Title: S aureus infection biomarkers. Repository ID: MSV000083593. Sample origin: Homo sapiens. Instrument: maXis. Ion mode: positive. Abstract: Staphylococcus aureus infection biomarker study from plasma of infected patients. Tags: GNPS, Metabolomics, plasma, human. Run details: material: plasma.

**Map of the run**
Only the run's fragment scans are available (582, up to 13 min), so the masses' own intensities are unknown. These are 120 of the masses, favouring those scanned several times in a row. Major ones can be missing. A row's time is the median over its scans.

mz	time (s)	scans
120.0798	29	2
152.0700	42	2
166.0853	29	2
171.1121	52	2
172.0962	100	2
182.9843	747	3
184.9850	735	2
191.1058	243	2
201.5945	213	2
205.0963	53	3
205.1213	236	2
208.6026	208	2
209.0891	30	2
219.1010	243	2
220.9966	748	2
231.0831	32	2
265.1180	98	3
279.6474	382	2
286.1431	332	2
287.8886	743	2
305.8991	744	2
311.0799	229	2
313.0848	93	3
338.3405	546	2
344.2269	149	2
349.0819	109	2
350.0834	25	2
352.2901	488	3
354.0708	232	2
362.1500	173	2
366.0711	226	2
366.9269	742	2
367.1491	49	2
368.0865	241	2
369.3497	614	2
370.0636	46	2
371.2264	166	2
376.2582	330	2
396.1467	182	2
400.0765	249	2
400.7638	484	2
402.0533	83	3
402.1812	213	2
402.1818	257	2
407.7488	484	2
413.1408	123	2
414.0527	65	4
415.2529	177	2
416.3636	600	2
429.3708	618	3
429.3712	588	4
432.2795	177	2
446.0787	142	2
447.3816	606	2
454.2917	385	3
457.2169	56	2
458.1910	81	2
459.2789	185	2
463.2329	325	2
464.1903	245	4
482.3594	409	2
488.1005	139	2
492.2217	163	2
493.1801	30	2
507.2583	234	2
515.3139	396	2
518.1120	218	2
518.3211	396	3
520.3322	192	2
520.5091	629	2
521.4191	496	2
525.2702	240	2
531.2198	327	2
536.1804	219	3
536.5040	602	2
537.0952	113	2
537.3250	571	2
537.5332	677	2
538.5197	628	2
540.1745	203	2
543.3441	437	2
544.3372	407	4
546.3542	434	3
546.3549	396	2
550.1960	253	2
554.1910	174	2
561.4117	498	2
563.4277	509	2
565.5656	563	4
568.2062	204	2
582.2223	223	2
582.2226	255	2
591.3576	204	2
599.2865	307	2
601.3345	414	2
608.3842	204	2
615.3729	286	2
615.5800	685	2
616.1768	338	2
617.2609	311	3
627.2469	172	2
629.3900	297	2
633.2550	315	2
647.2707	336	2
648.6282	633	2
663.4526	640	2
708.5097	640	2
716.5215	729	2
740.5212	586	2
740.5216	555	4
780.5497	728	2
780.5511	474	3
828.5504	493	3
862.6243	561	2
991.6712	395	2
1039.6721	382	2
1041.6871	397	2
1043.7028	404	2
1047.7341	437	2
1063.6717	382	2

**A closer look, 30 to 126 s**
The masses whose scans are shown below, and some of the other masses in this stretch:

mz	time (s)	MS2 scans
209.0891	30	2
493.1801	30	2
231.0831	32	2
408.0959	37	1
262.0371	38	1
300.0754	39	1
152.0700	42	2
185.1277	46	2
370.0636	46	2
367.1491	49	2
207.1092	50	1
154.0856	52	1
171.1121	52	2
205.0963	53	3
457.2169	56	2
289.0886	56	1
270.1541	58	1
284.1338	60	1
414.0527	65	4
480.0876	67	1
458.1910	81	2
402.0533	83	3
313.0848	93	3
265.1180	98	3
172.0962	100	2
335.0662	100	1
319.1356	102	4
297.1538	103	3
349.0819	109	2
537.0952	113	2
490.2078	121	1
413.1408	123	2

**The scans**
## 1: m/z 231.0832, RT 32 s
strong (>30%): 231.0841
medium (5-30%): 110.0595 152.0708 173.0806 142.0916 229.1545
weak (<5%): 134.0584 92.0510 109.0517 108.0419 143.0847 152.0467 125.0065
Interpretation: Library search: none. Formula: undetermined. Small ions: 143.0847 C11H11+.

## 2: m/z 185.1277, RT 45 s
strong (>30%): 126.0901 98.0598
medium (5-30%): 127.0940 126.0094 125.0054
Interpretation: Likely N-[3-(2-oxopyrrolidin-1-yl)propyl]acetamide, CC(=O)NCCCN1CCCC1=O (C9H16N2O2, [M+H]+). Estimated probability 0.75. Likely class: Pyrrolidines.
Peak formulas, by exact mass:
  m/z 126.0901 C7H12NO+ (*CCCN1CCCC1=O)
  m/z 98.0598 C5H8NO+
Candidates for C9H16N2O2 [M+H]+, with the chance of each:
  75% N-[3-(2-oxopyrrolidin-1-yl)propyl]acetamide, CC(=O)NCCCN1CCCC1=O
  25% none of these

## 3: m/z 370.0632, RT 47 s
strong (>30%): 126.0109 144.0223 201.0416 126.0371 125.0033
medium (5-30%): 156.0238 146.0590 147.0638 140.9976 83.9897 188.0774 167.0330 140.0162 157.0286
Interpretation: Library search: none. Formula: undetermined.

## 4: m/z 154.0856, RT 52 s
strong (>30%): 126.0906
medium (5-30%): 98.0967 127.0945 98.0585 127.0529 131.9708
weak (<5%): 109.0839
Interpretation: Likely Levetiracetam acid, CCC(C(=O)O)N1CCCC1=O (C8H13NO3, [M+H-H2O]+). Estimated probability 0.80.
Peak formulas, by exact mass:
  m/z 126.0906 C7H12NO+
  m/z 98.0967 C6H12N+
Candidates for C8H13NO3 [M+H-H2O]+, with the chance of each:
  80% Levetiracetam acid, CCC(C(=O)O)N1CCCC1=O
  20% none of these

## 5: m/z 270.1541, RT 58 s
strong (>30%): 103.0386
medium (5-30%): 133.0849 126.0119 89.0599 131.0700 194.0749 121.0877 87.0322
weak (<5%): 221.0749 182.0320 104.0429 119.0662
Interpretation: Ion formula probably C10H24NO7+. Estimated probability 0.85.
Peak formulas, by exact mass:
  m/z 133.0849 C6H13O3+
  m/z 131.0700 C6H11O3+
  m/z 103.0386 C4H7O3+
  m/z 89.0599 C4H9O2+

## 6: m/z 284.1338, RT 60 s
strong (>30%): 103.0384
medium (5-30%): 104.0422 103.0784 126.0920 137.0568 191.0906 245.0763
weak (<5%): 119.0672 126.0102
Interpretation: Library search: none. Candidate ion formulas, none certain: C10H22NO8+ 0.22. Small ions: 103.0384 C4H7O3+.

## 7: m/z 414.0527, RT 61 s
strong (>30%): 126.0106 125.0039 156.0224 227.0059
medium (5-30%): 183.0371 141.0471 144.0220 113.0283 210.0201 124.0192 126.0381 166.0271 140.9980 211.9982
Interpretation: Ion formula probably C14H16N5O6S2+. Estimated probability 0.69.
Peak formulas, by exact mass:
  m/z 210.0201 C9H8NO3S+
  m/z 156.0224 C5H6N3OS+
  m/z 144.0220 C4H6N3OS+
  m/z 141.0471 C6H9N2S+
  m/z 140.9980 C4H3N3OS+•
  m/z 126.0106 C4H4N3S+
  m/z 125.0039 C4H3N3S+•

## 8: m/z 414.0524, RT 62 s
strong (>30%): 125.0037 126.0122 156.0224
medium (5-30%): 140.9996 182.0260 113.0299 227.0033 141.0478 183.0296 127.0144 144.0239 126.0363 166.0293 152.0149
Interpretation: Ion formula probably C14H16N5O6S2+. Estimated probability 0.69.
Peak formulas, by exact mass:
  m/z 182.0260 C8H8NO2S+
  m/z 156.0224 C5H6N3OS+
  m/z 152.0149 C7H6NOS+
  m/z 141.0478 C6H9N2S+
  m/z 140.9996 C6H5O2S+
  m/z 126.0363 C6H8NS+
  m/z 126.0122 C4H4N3S+
  m/z 125.0037 C4H3N3S+•

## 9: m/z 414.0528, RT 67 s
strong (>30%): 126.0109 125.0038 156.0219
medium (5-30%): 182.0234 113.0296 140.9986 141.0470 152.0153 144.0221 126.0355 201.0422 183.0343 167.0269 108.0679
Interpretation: Ion formula probably C14H16N5O6S2+. Estimated probability 0.69.
Peak formulas, by exact mass:
  m/z 167.0269 C7H7N2OS+
  m/z 156.0219 C5H6N3OS+
  m/z 152.0153 C7H6NOS+
  m/z 144.0221 C4H6N3OS+
  m/z 141.0470 C6H9N2S+
  m/z 140.9986 C4H3N3OS+•
  m/z 126.0109 C4H4N3S+
  m/z 125.0038 C4H3N3S+•
  m/z 108.0679 C6H8N2+•

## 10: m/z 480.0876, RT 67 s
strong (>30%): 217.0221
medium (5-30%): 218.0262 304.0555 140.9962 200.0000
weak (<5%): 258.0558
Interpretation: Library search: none. Candidate ion formulas, none certain: C20H22N3O7S2+ 0.09. Losses from the precursor: C6H8O6 to 304.0555.

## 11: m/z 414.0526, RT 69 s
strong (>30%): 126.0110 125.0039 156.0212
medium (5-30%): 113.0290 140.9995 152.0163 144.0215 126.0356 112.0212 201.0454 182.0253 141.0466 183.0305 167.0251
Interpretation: Ion formula probably C14H16N5O6S2+. Estimated probability 0.69.
Peak formulas, by exact mass:
  m/z 182.0253 C8H8NO2S+
  m/z 167.0251 C5H5N5S+•
  m/z 156.0212 C5H6N3OS+
  m/z 152.0163 C7H6NOS+
  m/z 144.0215 C4H6N3OS+
  m/z 141.0466 C6H9N2S+
  m/z 140.9995 C6H5O2S+
  m/z 126.0110 C4H4N3S+
  m/z 125.0039 C4H3N3S+•
  m/z 112.0212 C5H6NS+

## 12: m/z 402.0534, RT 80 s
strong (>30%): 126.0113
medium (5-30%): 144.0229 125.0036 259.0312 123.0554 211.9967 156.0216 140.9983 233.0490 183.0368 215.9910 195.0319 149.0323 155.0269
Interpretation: [M+H]+ of C13H15N5O6S2; best candidate, uncertain: CON=C(C(=O)NC(C(=O)O)C1NC(C(=O)O)=CCS1)c1csc(N)n1. Estimated probability 0.59. Likely class: Lactams.
Peak formulas, by exact mass:
  m/z 259.0312 C8H11N4O2S2+
  m/z 233.0490 C10H9N4OS+
  m/z 156.0216 C5H6N3OS+
  m/z 155.0269 C6H7N2OS+
  m/z 144.0229 C4H6N3OS+
  m/z 140.9983 C4H3N3OS+•
  m/z 126.0113 C4H4N3S+
  m/z 125.0036 C4H3N3S+•
  m/z 123.0554 C6H7N2O+
Candidates for C13H15N5O6S2 [M+H]+, with the chance of each:
  59% CON=C(C(=O)NC(C(=O)O)C1NC(C(=O)O)=CCS1)c1csc(N)n1
  41% none of these

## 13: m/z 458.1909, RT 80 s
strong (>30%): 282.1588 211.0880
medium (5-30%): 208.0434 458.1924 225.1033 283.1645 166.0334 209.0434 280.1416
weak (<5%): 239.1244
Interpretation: C23H28N3O7+; most likely C23H27N3O7 as [M+H]+. No structure assigned. Estimated probability 0.71.
Peak formulas, by exact mass:
  m/z 458.1924 C23H28N3O7+ (precursor)
  m/z 282.1588 C17H20N3O+
  m/z 280.1416 C17H18N3O+
  m/z 209.0434 C10H9O5+
  m/z 208.0434 C6H10NO7+
  m/z 166.0334 C4H8NO6+
Candidates for C23H27N3O7 [M+H]+, with the chance of each:
  46% CN1CCN2c3ncc(OC4OC(C(=O)O)C(O)C(O)C4O)cc3Cc3ccccc3C2C1
  54% none of these

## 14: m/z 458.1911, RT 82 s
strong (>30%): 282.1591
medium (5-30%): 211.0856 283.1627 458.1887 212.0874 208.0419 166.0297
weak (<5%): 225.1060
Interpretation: C23H28N3O7+; most likely C23H27N3O7 as [M+H]+. No structure assigned. Estimated probability 0.73.
Peak formulas, by exact mass:
  m/z 458.1887 C23H28N3O7+ (precursor)
  m/z 282.1591 C17H20N3O+
  m/z 225.1060 C7H17N2O6+
  m/z 211.0856 C13H11N2O+
Candidates for C23H27N3O7 [M+H]+, with the chance of each:
  46% CN1CCN2c3ncc(OC4OC(C(=O)O)C(O)C(O)C4O)cc3Cc3ccccc3C2C1
  54% none of these

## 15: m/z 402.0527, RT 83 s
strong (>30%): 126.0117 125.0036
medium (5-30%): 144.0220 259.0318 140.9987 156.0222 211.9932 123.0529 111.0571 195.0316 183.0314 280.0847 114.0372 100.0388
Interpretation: [M+H]+ of C13H15N5O6S2; best candidate, uncertain: CON=C(C(=O)NC(C(=O)O)C1NC(C(=O)O)=CCS1)c1csc(N)n1. Estimated probability 0.60. Likely class: Lactams.
Peak formulas, by exact mass:
  m/z 280.0847 C11H14N5O2S+
  m/z 183.0314 C5H11O5S+
  m/z 156.0222 C5H6N3OS+
  m/z 144.0220 C4H6N3OS+
  m/z 140.9987 C4H3N3OS+•
  m/z 126.0117 C4H4N3S+
  m/z 125.0036 C4H3N3S+•
  m/z 114.0372 C5H8NS+
  m/z 100.0388 C4H6NO2+
Candidates for C13H15N5O6S2 [M+H]+, with the chance of each:
  60% CON=C(C(=O)NC(C(=O)O)C1NC(C(=O)O)=CCS1)c1csc(N)n1
  40% none of these

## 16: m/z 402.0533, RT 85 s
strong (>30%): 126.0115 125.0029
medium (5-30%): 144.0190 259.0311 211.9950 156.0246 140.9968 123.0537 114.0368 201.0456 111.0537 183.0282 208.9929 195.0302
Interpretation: [M+H]+ of C13H15N5O6S2; best candidate, uncertain: CON=C(C(=O)NC(C(=O)O)C1NC(C(=O)O)=CCS1)c1csc(N)n1. Estimated probability 0.60. Likely class: Lactams.
Peak formulas, by exact mass:
  m/z 259.0311 C8H11N4O2S2+
  m/z 126.0115 C4H4N3S+
  m/z 125.0029 C4H3N3S+•
  m/z 114.0368 C5H8NS+
Candidates for C13H15N5O6S2 [M+H]+, with the chance of each:
  60% CON=C(C(=O)NC(C(=O)O)C1NC(C(=O)O)=CCS1)c1csc(N)n1
  40% none of these

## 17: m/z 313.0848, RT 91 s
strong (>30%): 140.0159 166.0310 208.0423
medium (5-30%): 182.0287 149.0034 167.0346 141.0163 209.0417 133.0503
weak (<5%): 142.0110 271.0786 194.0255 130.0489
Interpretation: Likely Acetaminophen mercapturate, CC(=O)Nc1ccc(O)c(SCC(NC(C)=O)C(=O)O)c1 (C13H16N2O5S, [M+H]+). Estimated probability 0.79. Likely class: Carboxylic acids and derivatives.
Peak formulas, by exact mass:
  m/z 208.0423 C10H10NO2S+
  m/z 194.0255 C9H8NO2S+
  m/z 166.0310 C8H8NOS+
  m/z 140.0159 C6H6NOS+
  m/z 130.0489 C5H8NO3+ (*CC(NC(C)=O)C(=O)O)
Candidates for C13H16N2O5S [M+H]+, with the chance of each:
  79% Acetaminophen mercapturate, CC(=O)Nc1ccc(O)c(SCC(NC(C)=O)C(=O)O)c1
  21% none of these

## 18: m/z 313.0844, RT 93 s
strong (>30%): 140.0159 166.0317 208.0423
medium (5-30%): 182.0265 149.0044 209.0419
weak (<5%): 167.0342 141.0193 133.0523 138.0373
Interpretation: Likely Acetaminophen mercapturate, CC(=O)Nc1ccc(O)c(SCC(NC(C)=O)C(=O)O)c1 (C13H16N2O5S, [M+H]+). Estimated probability 0.79.
Peak formulas, by exact mass:
  m/z 208.0423 C10H10NO2S+
  m/z 182.0265 C8H8NO2S+ (*Sc1cc(NC(C)=O)ccc1O)
  m/z 166.0317 C8H8NOS+
  m/z 149.0044 C8H5OS+
  m/z 140.0159 C6H6NOS+
  m/z 138.0373 C7H8NS+
Candidates for C13H16N2O5S [M+H]+, with the chance of each:
  79% Acetaminophen mercapturate, CC(=O)Nc1ccc(O)c(SCC(NC(C)=O)C(=O)O)c1
  21% none of these

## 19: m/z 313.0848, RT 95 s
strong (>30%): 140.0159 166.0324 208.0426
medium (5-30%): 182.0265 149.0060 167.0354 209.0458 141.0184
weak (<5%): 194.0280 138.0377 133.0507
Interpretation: Likely Acetaminophen mercapturate, CC(=O)Nc1ccc(O)c(SCC(NC(C)=O)C(=O)O)c1 (C13H16N2O5S, [M+H]+). Estimated probability 0.79. Likely class: Carboxylic acids and derivatives.
Peak formulas, by exact mass:
  m/z 208.0426 C10H10NO2S+
  m/z 182.0265 C8H8NO2S+ (*Sc1cc(NC(C)=O)ccc1O)
  m/z 140.0159 C6H6NOS+
Candidates for C13H16N2O5S [M+H]+, with the chance of each:
  79% Acetaminophen mercapturate, CC(=O)Nc1ccc(O)c(SCC(NC(C)=O)C(=O)O)c1
  21% none of these

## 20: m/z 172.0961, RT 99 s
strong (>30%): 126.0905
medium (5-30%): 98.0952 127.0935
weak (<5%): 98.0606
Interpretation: C8H14NO3+; most likely C8H13NO3 as [M+H]+. No structure assigned. Estimated probability 0.92. Likely class: Carboxylic acids and derivatives. A better scan would help confirm this.
Peak formulas, by exact mass:
  m/z 126.0905 C7H12NO+
  m/z 98.0952 C6H12N+

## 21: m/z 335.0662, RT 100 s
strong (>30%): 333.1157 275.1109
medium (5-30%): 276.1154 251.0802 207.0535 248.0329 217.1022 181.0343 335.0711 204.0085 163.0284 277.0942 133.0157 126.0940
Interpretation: Ion formula C13H16N2NaO5S+; adduct and structure open. This ion alone may not settle the call. Some main peaks are unassigned, so the spectrum may be mixed.

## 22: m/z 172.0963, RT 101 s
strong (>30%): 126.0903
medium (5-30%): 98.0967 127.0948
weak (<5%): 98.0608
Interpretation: C8H14NO3+; most likely C8H13NO3 as [M+H]+. No structure assigned. A better scan would help confirm this. Estimated probability 0.92.
Peak formulas, by exact mass:
  m/z 126.0903 C7H12NO+
  m/z 98.0967 C6H12N+

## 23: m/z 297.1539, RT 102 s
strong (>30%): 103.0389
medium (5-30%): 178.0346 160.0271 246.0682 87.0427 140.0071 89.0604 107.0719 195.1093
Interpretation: Ion formula probably C12H25O8+. Estimated probability 0.85.
Peak formulas, by exact mass:
  m/z 103.0389 C4H7O3+
  m/z 87.0427 C4H7O2+

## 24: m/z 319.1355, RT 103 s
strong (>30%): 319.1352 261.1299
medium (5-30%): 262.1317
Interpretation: Ion formula probably C12H24NaO8+. Estimated probability 0.80.
Peak formulas, by exact mass:
  m/z 319.1352 C12H24NaO8+ (precursor)
  m/z 261.1299 C10H22NaO6+

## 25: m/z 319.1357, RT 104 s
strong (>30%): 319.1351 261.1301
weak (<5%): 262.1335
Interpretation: Ion formula probably C12H24NaO8+. Estimated probability 0.84.
Peak formulas, by exact mass:
  m/z 319.1351 C12H24NaO8+ (precursor)
  m/z 261.1301 C10H22NaO6+

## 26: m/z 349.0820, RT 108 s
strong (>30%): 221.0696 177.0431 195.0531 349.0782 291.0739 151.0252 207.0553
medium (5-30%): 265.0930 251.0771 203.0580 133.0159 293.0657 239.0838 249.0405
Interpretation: Likely metal adduct ion. Estimated probability 0.53.

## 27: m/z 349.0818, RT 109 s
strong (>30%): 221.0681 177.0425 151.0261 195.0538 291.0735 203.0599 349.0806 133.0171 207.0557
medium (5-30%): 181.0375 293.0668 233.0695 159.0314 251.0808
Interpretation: Likely metal adduct ion. Estimated probability 0.53.

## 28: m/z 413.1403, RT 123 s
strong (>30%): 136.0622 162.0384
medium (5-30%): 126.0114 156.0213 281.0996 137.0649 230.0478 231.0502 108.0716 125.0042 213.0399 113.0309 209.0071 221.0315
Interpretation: [M+H]+ of C15H20N6O8; best candidate, uncertain: N6-Threonylcarbamoyladenosine, CC(O)C(NC(=O)Nc1ncnc2c1ncn2C1OC(CO)C(O)C1O)C(=O)O. Estimated probability 0.70.
Peak formulas, by exact mass:
  m/z 209.0071 C9H5O6+
  m/z 162.0384 C5H8NO5+
  m/z 136.0622 C7H8N2O+•
Candidates for C15H20N6O8 [M+H]+, with the chance of each:
  70% N6-Threonylcarbamoyladenosine, CC(O)C(NC(=O)Nc1ncnc2c1ncn2C1OC(CO)C(O)C1O)C(=O)O
  6% CC(O)C(NC(=O)Nc1ncnc2c1ncn2C1(CO)OCC(O)C1O)C(=O)O
  24% none of these

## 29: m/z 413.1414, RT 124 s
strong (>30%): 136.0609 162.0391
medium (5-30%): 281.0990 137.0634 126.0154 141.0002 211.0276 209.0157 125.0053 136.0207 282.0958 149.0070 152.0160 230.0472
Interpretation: Likely N6-Threonylcarbamoyladenosine, CC(O)C(NC(=O)Nc1ncnc2c1ncn2C1OC(CO)C(O)C1O)C(=O)O (C15H20N6O8, [M+H]+). Estimated probability 0.74. Likely class: Purine nucleosides.
Peak formulas, by exact mass:
  m/z 281.0990 C10H13N6O4+ (*n1cnc2c(NC(=O)NC(C(=O)O)C(C)O)ncnc21)
  m/z 162.0391 C5H8NO5+
  m/z 149.0070 C4H5O6+
Candidates for C15H20N6O8 [M+H]+, with the chance of each:
  74% N6-Threonylcarbamoyladenosine, CC(O)C(NC(=O)Nc1ncnc2c1ncn2C1OC(CO)C(O)C1O)C(=O)O
  26% none of these

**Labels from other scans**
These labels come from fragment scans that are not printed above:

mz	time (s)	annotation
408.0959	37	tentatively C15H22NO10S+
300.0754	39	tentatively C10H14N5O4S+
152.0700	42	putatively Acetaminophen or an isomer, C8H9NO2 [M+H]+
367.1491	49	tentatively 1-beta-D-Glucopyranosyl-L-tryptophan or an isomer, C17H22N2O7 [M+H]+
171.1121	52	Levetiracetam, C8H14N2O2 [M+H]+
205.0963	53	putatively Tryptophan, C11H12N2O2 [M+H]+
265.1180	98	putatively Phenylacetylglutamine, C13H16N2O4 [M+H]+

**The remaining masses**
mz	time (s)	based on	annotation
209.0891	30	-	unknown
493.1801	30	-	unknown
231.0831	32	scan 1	unknown
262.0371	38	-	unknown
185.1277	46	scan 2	likely N-[3-(2-oxopyrrolidin-1-yl)propyl]acetamide, C9H16N2O2 [M+H]+
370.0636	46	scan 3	unknown
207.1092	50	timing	probably [M+Na]+ of the molecule that gives 185.1277 (likely N-[3-(2-oxopyrrolidin-1-yl)propyl]acetamide)
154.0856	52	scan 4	likely Levetiracetam acid, C8H13NO3 [M+H-H2O]+
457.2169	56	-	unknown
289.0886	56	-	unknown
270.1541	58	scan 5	tentatively C10H24NO7+
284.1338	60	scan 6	unknown
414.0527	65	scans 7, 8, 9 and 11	tentatively C14H16N5O6S2+
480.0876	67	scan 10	unknown
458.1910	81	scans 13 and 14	probably C23H27N3O7 [M+H]+
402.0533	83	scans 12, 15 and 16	tentatively CON=C(C(=O)NC(C(=O)O)C1NC(C(=O)O)=CCS1)c1csc(N)n1, C13H15N5O6S2 [M+H]+
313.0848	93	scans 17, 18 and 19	likely Acetaminophen mercapturate, C13H16N2O5S [M+H]+
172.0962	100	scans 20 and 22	probably C8H13NO3 [M+H]+
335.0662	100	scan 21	probably C13H16N2NaO5S+ (the spectrum may be mixed)
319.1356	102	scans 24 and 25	tentatively C12H24NaO8+
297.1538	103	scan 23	tentatively C12H25O8+
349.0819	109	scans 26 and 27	probably a metal adduct ion
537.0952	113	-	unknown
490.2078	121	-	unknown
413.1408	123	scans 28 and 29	likely N6-Threonylcarbamoyladenosine, C15H20N6O8 [M+H]+

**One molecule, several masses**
- At 46 s, 2 masses probably come from one molecule, likely N-[3-(2-oxopyrrolidin-1-yl)propyl]acetamide (C9H16N2O2): 185.1277 [M+H]+ and 207.1092 [M+Na]+.